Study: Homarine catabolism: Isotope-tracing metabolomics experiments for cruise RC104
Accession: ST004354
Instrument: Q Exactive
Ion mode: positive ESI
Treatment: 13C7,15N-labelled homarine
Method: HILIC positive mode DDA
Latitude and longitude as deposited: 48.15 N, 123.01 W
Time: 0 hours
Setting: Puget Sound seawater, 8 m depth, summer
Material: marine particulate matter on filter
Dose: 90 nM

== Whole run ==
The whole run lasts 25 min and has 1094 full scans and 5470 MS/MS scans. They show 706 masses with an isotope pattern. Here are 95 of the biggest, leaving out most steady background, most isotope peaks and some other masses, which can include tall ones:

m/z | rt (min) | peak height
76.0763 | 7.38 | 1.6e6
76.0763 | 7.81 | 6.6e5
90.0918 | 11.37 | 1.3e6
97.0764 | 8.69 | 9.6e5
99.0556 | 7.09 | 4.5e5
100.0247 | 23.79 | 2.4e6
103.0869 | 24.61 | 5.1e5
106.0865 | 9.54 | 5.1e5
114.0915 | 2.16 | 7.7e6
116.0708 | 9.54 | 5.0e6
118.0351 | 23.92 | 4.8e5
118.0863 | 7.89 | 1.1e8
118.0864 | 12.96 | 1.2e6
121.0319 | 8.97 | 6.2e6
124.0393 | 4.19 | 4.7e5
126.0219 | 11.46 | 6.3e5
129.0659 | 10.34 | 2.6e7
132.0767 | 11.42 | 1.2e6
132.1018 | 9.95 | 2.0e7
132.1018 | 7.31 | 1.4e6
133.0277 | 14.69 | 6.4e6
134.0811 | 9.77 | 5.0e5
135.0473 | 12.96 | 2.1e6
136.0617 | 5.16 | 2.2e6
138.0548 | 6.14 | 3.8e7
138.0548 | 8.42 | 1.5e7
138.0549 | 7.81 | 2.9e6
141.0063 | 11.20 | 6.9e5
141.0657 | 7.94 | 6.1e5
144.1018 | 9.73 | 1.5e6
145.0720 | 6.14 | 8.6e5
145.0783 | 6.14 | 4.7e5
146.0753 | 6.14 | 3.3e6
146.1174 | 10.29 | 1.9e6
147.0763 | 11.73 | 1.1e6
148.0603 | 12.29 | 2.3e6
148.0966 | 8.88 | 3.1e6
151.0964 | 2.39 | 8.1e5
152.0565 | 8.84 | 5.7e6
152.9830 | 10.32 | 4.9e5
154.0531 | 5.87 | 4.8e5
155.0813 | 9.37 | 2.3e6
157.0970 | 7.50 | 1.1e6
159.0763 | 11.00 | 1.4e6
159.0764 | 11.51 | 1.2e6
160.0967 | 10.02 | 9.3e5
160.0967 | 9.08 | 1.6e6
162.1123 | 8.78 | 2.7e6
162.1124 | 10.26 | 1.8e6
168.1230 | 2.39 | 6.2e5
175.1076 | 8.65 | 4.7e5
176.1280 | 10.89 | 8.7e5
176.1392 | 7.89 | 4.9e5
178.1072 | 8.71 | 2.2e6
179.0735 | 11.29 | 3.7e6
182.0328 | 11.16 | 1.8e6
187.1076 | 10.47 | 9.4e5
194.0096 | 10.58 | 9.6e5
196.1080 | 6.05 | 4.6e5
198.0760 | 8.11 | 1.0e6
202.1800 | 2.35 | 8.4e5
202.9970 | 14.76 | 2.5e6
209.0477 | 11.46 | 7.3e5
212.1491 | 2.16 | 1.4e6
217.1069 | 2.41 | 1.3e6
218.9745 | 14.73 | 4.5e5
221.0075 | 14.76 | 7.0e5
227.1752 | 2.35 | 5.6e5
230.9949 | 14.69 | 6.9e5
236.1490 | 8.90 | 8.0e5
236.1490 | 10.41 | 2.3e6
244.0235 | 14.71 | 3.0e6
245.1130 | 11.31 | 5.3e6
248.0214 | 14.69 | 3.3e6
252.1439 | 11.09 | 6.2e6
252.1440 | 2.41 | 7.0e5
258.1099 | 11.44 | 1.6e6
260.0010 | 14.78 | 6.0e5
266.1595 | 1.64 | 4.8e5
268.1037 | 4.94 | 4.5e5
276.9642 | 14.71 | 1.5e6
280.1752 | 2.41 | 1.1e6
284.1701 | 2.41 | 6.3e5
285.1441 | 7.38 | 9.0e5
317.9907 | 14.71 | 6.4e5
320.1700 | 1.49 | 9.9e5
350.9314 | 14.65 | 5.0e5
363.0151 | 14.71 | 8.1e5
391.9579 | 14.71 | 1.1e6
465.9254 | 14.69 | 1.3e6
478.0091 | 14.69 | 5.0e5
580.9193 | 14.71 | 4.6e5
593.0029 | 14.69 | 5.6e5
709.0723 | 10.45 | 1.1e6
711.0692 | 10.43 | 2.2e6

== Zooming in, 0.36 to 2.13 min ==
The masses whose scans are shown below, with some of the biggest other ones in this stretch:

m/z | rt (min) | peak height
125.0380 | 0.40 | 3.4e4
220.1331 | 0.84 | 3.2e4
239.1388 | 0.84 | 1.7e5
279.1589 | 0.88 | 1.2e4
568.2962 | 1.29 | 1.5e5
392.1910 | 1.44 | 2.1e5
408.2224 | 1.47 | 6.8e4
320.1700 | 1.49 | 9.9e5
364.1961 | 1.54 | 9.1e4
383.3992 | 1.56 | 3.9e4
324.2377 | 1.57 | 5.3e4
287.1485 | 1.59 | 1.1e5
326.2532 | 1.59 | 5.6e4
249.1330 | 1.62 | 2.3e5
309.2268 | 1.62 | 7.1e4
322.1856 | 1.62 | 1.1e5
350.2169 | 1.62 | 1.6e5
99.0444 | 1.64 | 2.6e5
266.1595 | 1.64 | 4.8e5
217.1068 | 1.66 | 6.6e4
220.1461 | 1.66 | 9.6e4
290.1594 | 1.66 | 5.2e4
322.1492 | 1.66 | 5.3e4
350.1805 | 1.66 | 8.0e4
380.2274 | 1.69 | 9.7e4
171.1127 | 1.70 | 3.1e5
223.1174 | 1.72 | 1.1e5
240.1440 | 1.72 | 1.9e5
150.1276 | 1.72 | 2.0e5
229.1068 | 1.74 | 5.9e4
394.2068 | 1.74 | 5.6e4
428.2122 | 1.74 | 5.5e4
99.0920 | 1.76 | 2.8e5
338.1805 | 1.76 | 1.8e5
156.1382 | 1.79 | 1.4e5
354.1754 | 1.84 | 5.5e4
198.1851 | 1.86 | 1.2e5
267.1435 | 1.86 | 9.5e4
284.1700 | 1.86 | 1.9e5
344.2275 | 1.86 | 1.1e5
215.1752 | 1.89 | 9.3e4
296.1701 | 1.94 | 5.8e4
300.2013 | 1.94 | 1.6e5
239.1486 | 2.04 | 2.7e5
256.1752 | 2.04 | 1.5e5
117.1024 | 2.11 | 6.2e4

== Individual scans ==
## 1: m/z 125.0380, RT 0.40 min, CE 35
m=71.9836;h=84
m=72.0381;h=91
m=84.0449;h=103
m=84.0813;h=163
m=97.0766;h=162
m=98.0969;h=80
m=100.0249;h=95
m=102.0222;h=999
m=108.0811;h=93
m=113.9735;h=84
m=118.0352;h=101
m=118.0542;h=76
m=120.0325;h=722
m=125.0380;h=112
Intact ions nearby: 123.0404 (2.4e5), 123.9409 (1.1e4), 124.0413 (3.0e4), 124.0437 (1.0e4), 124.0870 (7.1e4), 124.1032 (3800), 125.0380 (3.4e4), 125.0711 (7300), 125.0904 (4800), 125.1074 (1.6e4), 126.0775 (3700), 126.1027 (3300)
Formula: undetermined. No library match.

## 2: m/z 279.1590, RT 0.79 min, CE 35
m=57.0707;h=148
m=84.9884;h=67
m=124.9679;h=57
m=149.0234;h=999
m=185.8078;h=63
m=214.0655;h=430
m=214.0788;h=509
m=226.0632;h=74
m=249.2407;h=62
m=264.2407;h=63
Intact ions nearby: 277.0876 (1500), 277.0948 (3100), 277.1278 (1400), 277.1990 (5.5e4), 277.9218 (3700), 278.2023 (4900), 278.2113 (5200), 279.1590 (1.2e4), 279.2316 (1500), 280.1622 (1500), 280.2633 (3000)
Likely formula C16H22O4 ([M+H]+, ion C16H23O4+). Estimated probability 0.96.
Peak formulas, by exact mass:
  149.0234 C8H5O3+ (loss of C8H18O)
  57.0707 C4H9+

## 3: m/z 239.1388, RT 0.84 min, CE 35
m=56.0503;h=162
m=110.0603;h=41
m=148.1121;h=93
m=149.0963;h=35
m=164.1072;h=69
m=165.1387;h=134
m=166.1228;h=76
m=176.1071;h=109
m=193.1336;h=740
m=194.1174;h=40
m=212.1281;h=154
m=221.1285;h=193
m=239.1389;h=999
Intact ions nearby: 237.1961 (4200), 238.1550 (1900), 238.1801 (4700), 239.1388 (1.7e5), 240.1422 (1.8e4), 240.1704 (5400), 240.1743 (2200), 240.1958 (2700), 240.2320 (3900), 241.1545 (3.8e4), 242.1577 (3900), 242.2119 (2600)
The ion is C12H19N2O3+. Estimated probability 0.98. Class: Carboxylic acids and derivatives.
Peak formulas, by exact mass:
  239.1389 C12H19N2O3+ precursor
  221.1285 C12H17N2O2+ (loss of H2O)
  212.1281 C11H18NO3+ (loss of HCN)
  194.1174 C11H16NO2+ (loss of CH3NO)
  193.1336 C11H17N2O+ (loss of CH2O2)
  176.1071 C11H14NO+ (loss of CH5NO2)
  166.1228 C10H16NO+ (loss of C2H3NO2)
  165.1387 C10H17N2+ (loss of C2H2O3)
  164.1072 C10H14NO+ (loss of C2H5NO2)
  149.0963 C10H13O+ (loss of C2H6N2O2)
  148.1121 C10H14N+ (loss of C2H5NO3)
  110.0603 C6H8NO+ (loss of C6H11NO2)
  56.0503 C3H6N+ (loss of C9H13NO3)

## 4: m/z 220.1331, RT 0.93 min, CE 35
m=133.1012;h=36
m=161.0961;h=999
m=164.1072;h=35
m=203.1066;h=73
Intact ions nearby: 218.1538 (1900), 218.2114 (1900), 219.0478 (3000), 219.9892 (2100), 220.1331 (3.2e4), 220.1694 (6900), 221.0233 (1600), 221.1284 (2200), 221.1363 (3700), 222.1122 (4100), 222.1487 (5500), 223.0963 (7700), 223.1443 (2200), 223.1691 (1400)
The ion is C13H18NO2+. Estimated probability 0.98.
Peak formulas, by exact mass:
  203.1066 C13H15O2+ (loss of NH3)
  161.0961 C11H13O+ (loss of C2H5NO)

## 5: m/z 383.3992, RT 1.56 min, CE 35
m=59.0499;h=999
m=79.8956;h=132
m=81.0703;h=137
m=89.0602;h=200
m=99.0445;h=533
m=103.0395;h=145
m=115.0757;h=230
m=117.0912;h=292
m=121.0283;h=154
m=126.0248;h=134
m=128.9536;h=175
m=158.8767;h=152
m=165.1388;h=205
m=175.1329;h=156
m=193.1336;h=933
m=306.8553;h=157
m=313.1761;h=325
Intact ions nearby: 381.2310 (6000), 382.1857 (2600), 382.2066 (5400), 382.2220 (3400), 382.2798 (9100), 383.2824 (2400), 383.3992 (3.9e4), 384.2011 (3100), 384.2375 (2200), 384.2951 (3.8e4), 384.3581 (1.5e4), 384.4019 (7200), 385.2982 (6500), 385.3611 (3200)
Small ions: 165.1388 C10H17N2+, 121.0283 C7H5O2+, 117.0912 C6H13O2+, 115.0757 C6H11O2+, 103.0395 C4H7O3+, 99.0445 C5H7O2+, 89.0602 C4H9O2+, 81.0703 C6H9+. Possible markers: 89.0602 (polyethylene glycol unit). Formula: undetermined. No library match.

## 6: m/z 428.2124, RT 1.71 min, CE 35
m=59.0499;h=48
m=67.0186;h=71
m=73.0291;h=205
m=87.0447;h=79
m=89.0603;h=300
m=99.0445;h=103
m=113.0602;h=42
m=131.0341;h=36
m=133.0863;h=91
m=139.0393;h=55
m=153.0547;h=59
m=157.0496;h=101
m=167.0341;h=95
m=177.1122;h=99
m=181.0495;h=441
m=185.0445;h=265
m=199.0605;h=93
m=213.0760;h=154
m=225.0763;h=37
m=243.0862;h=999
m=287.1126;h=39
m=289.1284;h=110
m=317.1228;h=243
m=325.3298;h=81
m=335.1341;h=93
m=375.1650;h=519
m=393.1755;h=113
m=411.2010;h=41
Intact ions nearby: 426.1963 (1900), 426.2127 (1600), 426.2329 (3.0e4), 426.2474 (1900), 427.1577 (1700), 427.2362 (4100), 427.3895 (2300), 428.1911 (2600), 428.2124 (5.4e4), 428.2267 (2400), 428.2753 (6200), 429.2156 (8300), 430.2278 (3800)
Tentative composition C17H34NO11+. Estimated probability 0.51.
Peak formulas, by exact mass:
  393.1755 C17H29O10+ (loss of H2O + NH3)
  375.1650 C17H27O9+ (loss of 2 H2O + NH3)
  335.1341 C14H23O9+
  213.0760 C10H13O5+
  199.0605 C9H11O5+
  185.0445 C8H9O5+
  181.0495 C9H9O4+
  177.1122 C8H17O4+
  167.0341 C8H7O4+
  157.0496 C7H9O4+
  153.0547 C8H9O3+
  139.0393 C7H7O3+
  133.0863 C6H13O3+
  113.0602 C6H9O2+
  99.0445 C5H7O2+
  89.0603 C4H9O2+
  87.0447 C4H7O2+
  73.0291 C3H5O2+
  67.0186 C4H3O+
  59.0499 C3H7O+

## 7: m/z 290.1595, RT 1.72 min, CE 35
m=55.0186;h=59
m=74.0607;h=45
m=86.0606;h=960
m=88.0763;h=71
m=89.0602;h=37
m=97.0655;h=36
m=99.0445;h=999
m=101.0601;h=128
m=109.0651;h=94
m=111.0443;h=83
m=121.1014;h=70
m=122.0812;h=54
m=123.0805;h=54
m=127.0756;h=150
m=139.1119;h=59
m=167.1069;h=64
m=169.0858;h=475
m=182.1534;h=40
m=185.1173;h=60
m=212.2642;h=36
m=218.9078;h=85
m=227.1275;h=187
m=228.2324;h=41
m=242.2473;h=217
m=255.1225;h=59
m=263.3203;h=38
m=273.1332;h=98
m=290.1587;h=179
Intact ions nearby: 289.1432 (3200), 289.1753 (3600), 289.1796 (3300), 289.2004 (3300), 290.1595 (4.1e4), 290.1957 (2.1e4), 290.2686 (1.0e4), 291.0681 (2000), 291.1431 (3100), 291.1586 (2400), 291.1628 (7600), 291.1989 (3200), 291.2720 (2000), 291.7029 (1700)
Tentative composition C13H24NO6+. Estimated probability 0.87.
Peak formulas, by exact mass:
  290.1587 C13H24NO6+ precursor
  273.1332 C13H21O6+ (loss of NH3)
  255.1225 C13H19O5+ (loss of H2O + NH3)
  227.1275 C12H19O4+ (loss of CH5NO2)
  185.1173 C10H17O3+ (loss of C3H7NO3)
  169.0858 C9H13O3+ (loss of C4H11NO3)
  167.1069 C10H15O2+ (loss of C3H9NO4)
  139.1119 C9H15O+ (loss of C4H9NO5)
  127.0756 C7H11O2+ (loss of C6H13NO4)
  123.0805 C8H11O+ (loss of C5H13NO5)
  122.0812 C4H12NO3+ (loss of C9H12O3)
  121.1014 C9H13+ (loss of C4H11NO6)
  111.0443 C6H7O2+ (loss of C7H17NO4)
  109.0651 C7H9O+ (loss of C6H15NO5)
  101.0601 C5H9O2+ (loss of C8H15NO4)
  99.0445 C5H7O2+ (loss of C8H17NO4)
  88.0763 C4H10NO+
  86.0606 C4H8NO+
  74.0607 C3H8NO+
  55.0186 C3H3O+

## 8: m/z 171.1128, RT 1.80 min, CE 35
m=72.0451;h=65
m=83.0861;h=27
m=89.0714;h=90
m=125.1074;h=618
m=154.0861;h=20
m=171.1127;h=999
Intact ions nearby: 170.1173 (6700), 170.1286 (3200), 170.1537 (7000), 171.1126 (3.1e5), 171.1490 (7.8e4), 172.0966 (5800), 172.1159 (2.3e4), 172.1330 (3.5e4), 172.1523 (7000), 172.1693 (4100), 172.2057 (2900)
The ion is C8H15N2O2+. Estimated probability 1.00.
Peak formulas, by exact mass:
  171.1127 C8H15N2O2+ precursor
  125.1074 C7H13N2+ (loss of CH2O2)
  89.0714 C3H9N2O+ (loss of C5H6O)
  83.0861 C6H11+ (loss of C2H4N2O2)
  72.0451 C3H6NO+ (loss of C5H9NO)

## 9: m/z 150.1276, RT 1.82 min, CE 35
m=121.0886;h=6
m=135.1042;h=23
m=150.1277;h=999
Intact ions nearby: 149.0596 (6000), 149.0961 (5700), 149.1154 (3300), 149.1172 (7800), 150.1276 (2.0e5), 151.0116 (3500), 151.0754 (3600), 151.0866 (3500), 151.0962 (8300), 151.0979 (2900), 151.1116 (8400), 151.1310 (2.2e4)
The ion is C10H16N+. Estimated probability 1.00.
Peak formulas, by exact mass:
  150.1277 C10H16N+ precursor
  135.1042 C9H13N+•
  121.0886 C8H11N+•

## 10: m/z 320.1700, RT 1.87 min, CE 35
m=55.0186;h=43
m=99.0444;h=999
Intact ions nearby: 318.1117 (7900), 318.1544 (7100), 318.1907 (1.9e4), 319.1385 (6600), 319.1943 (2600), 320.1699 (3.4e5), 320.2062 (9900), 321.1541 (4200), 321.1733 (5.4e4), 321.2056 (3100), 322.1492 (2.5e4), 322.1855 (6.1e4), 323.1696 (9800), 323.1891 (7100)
The ion is C14H26NO7+. Estimated probability 0.99.
Peak formulas, by exact mass:
  99.0444 C5H7O2+
  55.0186 C3H3O+

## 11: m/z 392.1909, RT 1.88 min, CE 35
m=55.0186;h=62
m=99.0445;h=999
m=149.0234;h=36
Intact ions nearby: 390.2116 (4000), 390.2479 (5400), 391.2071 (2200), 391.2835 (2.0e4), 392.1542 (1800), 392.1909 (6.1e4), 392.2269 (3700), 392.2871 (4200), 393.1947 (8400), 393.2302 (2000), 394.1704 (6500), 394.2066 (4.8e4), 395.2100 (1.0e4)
Likely formula C17H26O9 ([M+NH4]+, ion C17H30NO9+). Estimated probability 0.95. Class: Carboxylic acids and derivatives.
Peak formulas, by exact mass:
  99.0445 C5H7O2+
  55.0186 C3H3O+
Candidates for C17H26O9 [M+NH4]+, with the chance of each:
  C=CC(=O)OCCOCCOCCOCCOC(=O)CCOC(=O)C=C (in silico) (17%)
  none of these (83%)

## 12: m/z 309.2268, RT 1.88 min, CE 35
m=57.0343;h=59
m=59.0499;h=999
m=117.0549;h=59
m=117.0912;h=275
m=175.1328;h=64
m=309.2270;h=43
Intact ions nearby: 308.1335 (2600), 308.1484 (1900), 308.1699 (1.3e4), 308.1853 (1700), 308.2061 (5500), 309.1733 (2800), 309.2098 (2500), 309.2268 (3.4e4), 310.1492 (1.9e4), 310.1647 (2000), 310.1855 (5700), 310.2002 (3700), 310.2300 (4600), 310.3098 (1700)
Likely formula C15H32O6 ([M+H]+, ion C15H33O6+). Estimated probability 0.98.
Peak formulas, by exact mass:
  309.2270 C15H33O6+ precursor
  175.1328 C9H19O3+ (loss of C6H14O3)
  117.0912 C6H13O2+ (loss of C9H20O4)
  117.0549 C5H9O3+
  59.0499 C3H7O+
  57.0343 C3H5O+
Candidates for C15H32O6 [M+H]+, with the chance of each:
  PPG (5), CC(O)COC(C)COC(C)COC(C)COC(C)CO (28%)
  CC(O)COCC(C)OC(C)COCC(C)OC(C)CO (8%)
  CC(O)COC(C)COCC(C)OCC(C)OCC(C)O (4%)
  OCCCOCCCOCCCOCCCOCCCO (3%)
  none of these (57%)

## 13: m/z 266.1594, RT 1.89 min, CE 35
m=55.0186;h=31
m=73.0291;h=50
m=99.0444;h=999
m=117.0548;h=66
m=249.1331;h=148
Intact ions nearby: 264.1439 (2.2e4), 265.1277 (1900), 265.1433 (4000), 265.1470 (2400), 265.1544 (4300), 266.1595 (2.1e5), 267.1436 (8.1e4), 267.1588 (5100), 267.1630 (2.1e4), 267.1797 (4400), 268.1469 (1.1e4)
The ion is C11H24NO6+. Estimated probability 0.99.
Peak formulas, by exact mass:
  249.1331 C11H21O6+ (loss of NH3)
  117.0548 C5H9O3+ (loss of C6H15NO3)
  99.0444 C5H7O2+
  73.0291 C3H5O2+ (loss of C8H19NO4)

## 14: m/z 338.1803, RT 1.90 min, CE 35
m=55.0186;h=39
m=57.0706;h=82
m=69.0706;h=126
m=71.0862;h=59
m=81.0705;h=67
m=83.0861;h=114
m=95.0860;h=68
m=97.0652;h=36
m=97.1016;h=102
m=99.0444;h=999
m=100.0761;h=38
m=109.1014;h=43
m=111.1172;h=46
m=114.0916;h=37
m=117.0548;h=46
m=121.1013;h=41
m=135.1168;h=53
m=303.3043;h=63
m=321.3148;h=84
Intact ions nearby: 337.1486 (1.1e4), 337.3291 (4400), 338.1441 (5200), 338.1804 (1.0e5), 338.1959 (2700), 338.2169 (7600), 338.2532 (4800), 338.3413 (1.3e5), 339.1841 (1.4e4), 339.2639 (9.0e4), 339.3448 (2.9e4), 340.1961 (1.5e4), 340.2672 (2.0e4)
Likely formula C14H24O8 ([M+NH4]+, ion C14H28NO8+). Estimated probability 0.98.
Peak formulas, by exact mass:
  135.1168 C10H15+
  121.1013 C9H13+
  117.0548 C5H9O3+
  111.1172 C8H15+
  109.1014 C8H13+
  99.0444 C5H7O2+
  97.1016 C7H13+
  95.0860 C7H11+
  83.0861 C6H11+
  81.0705 C6H9+
  71.0862 C5H11+
  69.0706 C5H9+
  57.0706 C4H9+

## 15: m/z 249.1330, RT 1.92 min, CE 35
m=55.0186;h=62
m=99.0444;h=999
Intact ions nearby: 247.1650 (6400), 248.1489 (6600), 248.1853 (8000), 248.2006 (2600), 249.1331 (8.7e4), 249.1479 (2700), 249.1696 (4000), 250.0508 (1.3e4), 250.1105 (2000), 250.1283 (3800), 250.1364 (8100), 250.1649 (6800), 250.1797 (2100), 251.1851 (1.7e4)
Comes out with scan 13, whose fragments include this mass, so it may be a piece formed before the scan. Without that clue: The ion is C11H21O6+. Estimated probability 0.99.
Peak formulas, by exact mass:
  99.0444 C5H7O2+ (loss of C6H14O4)
  55.0186 C3H3O+ (loss of C8H18O5)
Candidates for C11H20O6 [M+H]+, with the chance of each:
  2-[2-[2-(2-hydroxyethoxy)ethoxy]ethoxy]ethyl prop-2-enoate, C=CC(=O)OCCOCCOCCOCCO (23%)
  O=C1CCOCCOCCOCCOCCO1 (in silico) (4%)
  none of these (73%)

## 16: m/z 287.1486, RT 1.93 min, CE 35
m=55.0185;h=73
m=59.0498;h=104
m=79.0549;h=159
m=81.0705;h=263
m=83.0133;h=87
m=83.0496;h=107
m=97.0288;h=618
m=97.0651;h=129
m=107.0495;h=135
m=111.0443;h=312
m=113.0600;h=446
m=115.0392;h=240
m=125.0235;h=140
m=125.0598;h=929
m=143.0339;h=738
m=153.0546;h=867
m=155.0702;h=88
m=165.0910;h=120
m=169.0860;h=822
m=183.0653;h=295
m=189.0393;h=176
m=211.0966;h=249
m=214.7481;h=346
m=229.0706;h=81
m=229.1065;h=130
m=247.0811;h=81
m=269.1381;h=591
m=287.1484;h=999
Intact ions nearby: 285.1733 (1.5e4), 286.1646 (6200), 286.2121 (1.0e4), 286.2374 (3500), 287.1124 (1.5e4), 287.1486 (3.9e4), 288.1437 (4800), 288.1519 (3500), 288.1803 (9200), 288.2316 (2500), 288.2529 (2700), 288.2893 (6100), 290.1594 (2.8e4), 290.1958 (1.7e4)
The ion is C14H23O6+. Estimated probability 0.93.
Peak formulas, by exact mass:
  287.1484 C14H23O6+ precursor
  269.1381 C14H21O5+ (loss of H2O)
  229.0706 C10H13O6+ (loss of C4H10)
  211.0966 C11H15O4+ (loss of C3H8O2)
  189.0393 C7H9O6+ (loss of C7H14)
  183.0653 C9H11O4+ (loss of C5H12O2)
  169.0860 C9H13O3+ (loss of C5H10O3)
  165.0910 C10H13O2+ (loss of C4H10O4)
  155.0702 C8H11O3+ (loss of C6H12O3)
  153.0546 C8H9O3+ (loss of C6H14O3)
  143.0339 C6H7O4+ (loss of C8H16O2)
  125.0598 C7H9O2+ (loss of C7H14O4)
  125.0235 C6H5O3+ (loss of C8H18O3)
  115.0392 C5H7O3+ (loss of C9H16O3)
  113.0600 C6H9O2+ (loss of C8H14O4)
  111.0443 C6H7O2+ (loss of C8H16O4)
  107.0495 C7H7O+ (loss of C7H16O5)
  97.0651 C6H9O+ (loss of C8H14O5)
  97.0288 C5H5O2+ (loss of C9H18O4)
  83.0496 C5H7O+
  83.0133 C4H3O2+
  81.0705 C6H9+
  79.0549 C6H7+
  59.0498 C3H7O+
  55.0185 C3H3O+

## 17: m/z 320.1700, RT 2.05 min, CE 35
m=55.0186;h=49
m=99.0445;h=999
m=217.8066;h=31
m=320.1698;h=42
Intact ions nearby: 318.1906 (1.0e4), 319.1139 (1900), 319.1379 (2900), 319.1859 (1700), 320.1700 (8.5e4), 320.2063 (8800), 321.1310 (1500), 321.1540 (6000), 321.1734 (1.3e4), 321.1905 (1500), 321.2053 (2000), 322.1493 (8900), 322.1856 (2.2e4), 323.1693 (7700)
The ion is C14H26NO7+. Estimated probability 0.99.
Peak formulas, by exact mass:
  320.1698 C14H26NO7+ precursor
  99.0445 C5H7O2+
  55.0186 C3H3O+

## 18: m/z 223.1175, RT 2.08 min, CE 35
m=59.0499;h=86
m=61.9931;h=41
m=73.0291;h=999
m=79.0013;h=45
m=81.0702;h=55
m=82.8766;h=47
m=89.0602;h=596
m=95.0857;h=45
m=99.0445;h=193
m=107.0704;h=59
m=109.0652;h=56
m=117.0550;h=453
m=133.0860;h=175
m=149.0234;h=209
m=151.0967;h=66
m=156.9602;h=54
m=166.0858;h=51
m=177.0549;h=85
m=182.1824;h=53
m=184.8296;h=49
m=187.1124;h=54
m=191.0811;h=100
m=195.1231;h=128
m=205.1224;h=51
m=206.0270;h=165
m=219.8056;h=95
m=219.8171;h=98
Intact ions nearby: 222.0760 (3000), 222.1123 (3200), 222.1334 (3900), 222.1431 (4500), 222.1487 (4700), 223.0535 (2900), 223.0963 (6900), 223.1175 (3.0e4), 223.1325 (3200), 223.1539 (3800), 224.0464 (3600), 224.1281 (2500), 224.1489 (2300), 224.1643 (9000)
Likely formula C9H18O6 ([M+H]+, ion C9H19O6+). Estimated probability 0.93.
Peak formulas, by exact mass:
  195.1231 C8H19O5+ (loss of CO)
  151.0967 C6H15O4+ (loss of C3H4O2)
  133.0860 C6H13O3+ (loss of C3H6O3)
  117.0550 C5H9O3+ (loss of C4H10O3)
  109.0652 C7H9O+
  107.0704 C4H11O3+ (loss of C5H8O3)
  99.0445 C5H7O2+
  95.0857 C7H11+
  89.0602 C4H9O2+ (loss of C5H10O4)
  81.0702 C6H9+
  73.0291 C3H5O2+ (loss of C6H14O4)
  59.0499 C3H7O+ (loss of C6H12O5)
Candidates for C9H18O6 [M+H]+, with the chance of each:
  2-[2-[2-(2-hydroxyethoxy)ethoxy]ethoxy]ethyl formate, O=COCCOCCOCCOCCO (48%)
  none of these (52%)

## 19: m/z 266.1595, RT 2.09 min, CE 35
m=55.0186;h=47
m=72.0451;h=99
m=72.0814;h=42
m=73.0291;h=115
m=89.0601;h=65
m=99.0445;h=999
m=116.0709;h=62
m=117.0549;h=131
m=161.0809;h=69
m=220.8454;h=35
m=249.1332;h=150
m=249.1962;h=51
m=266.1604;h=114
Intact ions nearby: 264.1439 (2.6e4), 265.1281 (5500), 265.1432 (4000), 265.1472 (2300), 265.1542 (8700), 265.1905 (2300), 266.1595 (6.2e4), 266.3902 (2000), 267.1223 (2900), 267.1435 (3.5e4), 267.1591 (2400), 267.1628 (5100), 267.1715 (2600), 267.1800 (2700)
The ion is C11H24NO6+. Estimated probability 0.99.
Peak formulas, by exact mass:
  266.1604 C11H24NO6+ precursor
  249.1332 C11H21O6+ (loss of NH3)
  161.0809 C7H13O4+ (loss of C4H11NO2)
  117.0549 C5H9O3+ (loss of C6H15NO3)
  99.0445 C5H7O2+
  89.0601 C4H9O2+ (loss of C7H15NO4)
  73.0291 C3H5O2+ (loss of C8H19NO4)
  55.0186 C3H3O+

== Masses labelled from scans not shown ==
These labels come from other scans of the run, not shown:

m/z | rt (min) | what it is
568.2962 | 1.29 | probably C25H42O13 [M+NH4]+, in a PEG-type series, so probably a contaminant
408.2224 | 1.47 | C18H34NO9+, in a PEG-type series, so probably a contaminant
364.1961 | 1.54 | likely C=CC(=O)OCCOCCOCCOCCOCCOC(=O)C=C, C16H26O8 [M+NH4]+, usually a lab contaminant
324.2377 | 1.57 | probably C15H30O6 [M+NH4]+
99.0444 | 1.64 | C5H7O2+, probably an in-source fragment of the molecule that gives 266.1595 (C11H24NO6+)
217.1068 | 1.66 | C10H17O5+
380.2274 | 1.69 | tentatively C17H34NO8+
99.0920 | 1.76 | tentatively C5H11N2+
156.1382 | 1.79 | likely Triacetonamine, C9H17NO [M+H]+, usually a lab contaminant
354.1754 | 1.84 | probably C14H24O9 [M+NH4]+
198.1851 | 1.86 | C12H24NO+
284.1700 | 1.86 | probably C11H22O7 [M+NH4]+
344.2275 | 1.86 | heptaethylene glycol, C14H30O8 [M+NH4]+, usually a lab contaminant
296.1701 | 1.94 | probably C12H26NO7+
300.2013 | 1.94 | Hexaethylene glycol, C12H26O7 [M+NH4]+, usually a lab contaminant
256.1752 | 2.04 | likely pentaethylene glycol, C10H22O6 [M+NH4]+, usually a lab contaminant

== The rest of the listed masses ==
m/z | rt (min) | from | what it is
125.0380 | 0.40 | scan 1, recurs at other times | unknown (perhaps background, or a peak's tail)
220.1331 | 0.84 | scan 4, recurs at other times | C13H18NO2+ (perhaps background, or a peak's tail)
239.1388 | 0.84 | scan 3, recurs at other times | C12H19N2O3+ (perhaps background, or a peak's tail)
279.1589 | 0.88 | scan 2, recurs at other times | probably C16H22O4 [M+H]+ (perhaps background, or a peak's tail)
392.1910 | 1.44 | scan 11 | probably C17H26O9 [M+NH4]+, in a PEG-type series, so probably a contaminant
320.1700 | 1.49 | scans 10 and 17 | C14H26NO7+, in a PEG-type series, so probably a contaminant
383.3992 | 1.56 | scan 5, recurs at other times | unknown (perhaps background, or a peak's tail)
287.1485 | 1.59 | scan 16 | C14H23O6+
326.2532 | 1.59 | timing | probably [M+NH4]+ of the molecule that gives 309.2268 (C15H32O6)
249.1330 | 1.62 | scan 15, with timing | C11H21O6+, probably an in-source fragment of the molecule that gives 266.1595 (C11H24NO6+)
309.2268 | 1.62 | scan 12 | probably C15H32O6 [M+H]+
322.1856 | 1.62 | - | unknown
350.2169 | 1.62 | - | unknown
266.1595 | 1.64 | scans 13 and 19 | C11H24NO6+
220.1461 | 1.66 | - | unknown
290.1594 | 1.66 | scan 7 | tentatively C13H24NO6+
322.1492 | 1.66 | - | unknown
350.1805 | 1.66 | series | likely an ethoxylated polymer, one of a series with steps of C2H4O
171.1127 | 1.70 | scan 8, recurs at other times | C8H15N2O2+ (perhaps background, or a peak's tail)
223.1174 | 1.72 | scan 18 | probably C9H18O6 [M+H]+
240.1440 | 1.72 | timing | probably [M+NH4]+ of the molecule that gives 223.1174 (C9H18O6)
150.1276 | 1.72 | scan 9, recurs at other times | C10H16N+ (perhaps background, or a peak's tail)
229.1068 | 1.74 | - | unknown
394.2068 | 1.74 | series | likely an ethoxylated polymer, one of a series with steps of C2H4O
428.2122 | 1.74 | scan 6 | tentatively C17H34NO11+
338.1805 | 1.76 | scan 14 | probably C14H24O8 [M+NH4]+, in a PEG-type series, so probably a contaminant
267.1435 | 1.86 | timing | probably [M+H]+ of the molecule that gives 284.1700 (C11H22O7)
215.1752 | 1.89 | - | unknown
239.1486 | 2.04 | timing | probably [M+H]+ of the molecule that gives 256.1752 (likely pentaethylene glycol), usually a lab contaminant
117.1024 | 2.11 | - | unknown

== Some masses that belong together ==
- At 1.62 min, 2 masses probably come from one molecule, C15H32O6: 309.2268 [M+H]+ and 326.2532 [M+NH4]+.
- At 1.72 min, 2 masses probably come from one molecule, C9H18O6: 223.1174 [M+H]+ and 240.1440 [M+NH4]+.
- At 1.86 min, 2 masses probably come from one molecule, C11H22O7: 284.1700 [M+NH4]+ and 267.1435 [M+H]+.
- At 2.04 min, 2 masses probably come from one molecule, likely pentaethylene glycol (C10H22O6), usually a lab contaminant: 256.1752 [M+NH4]+ and 239.1486 [M+H]+.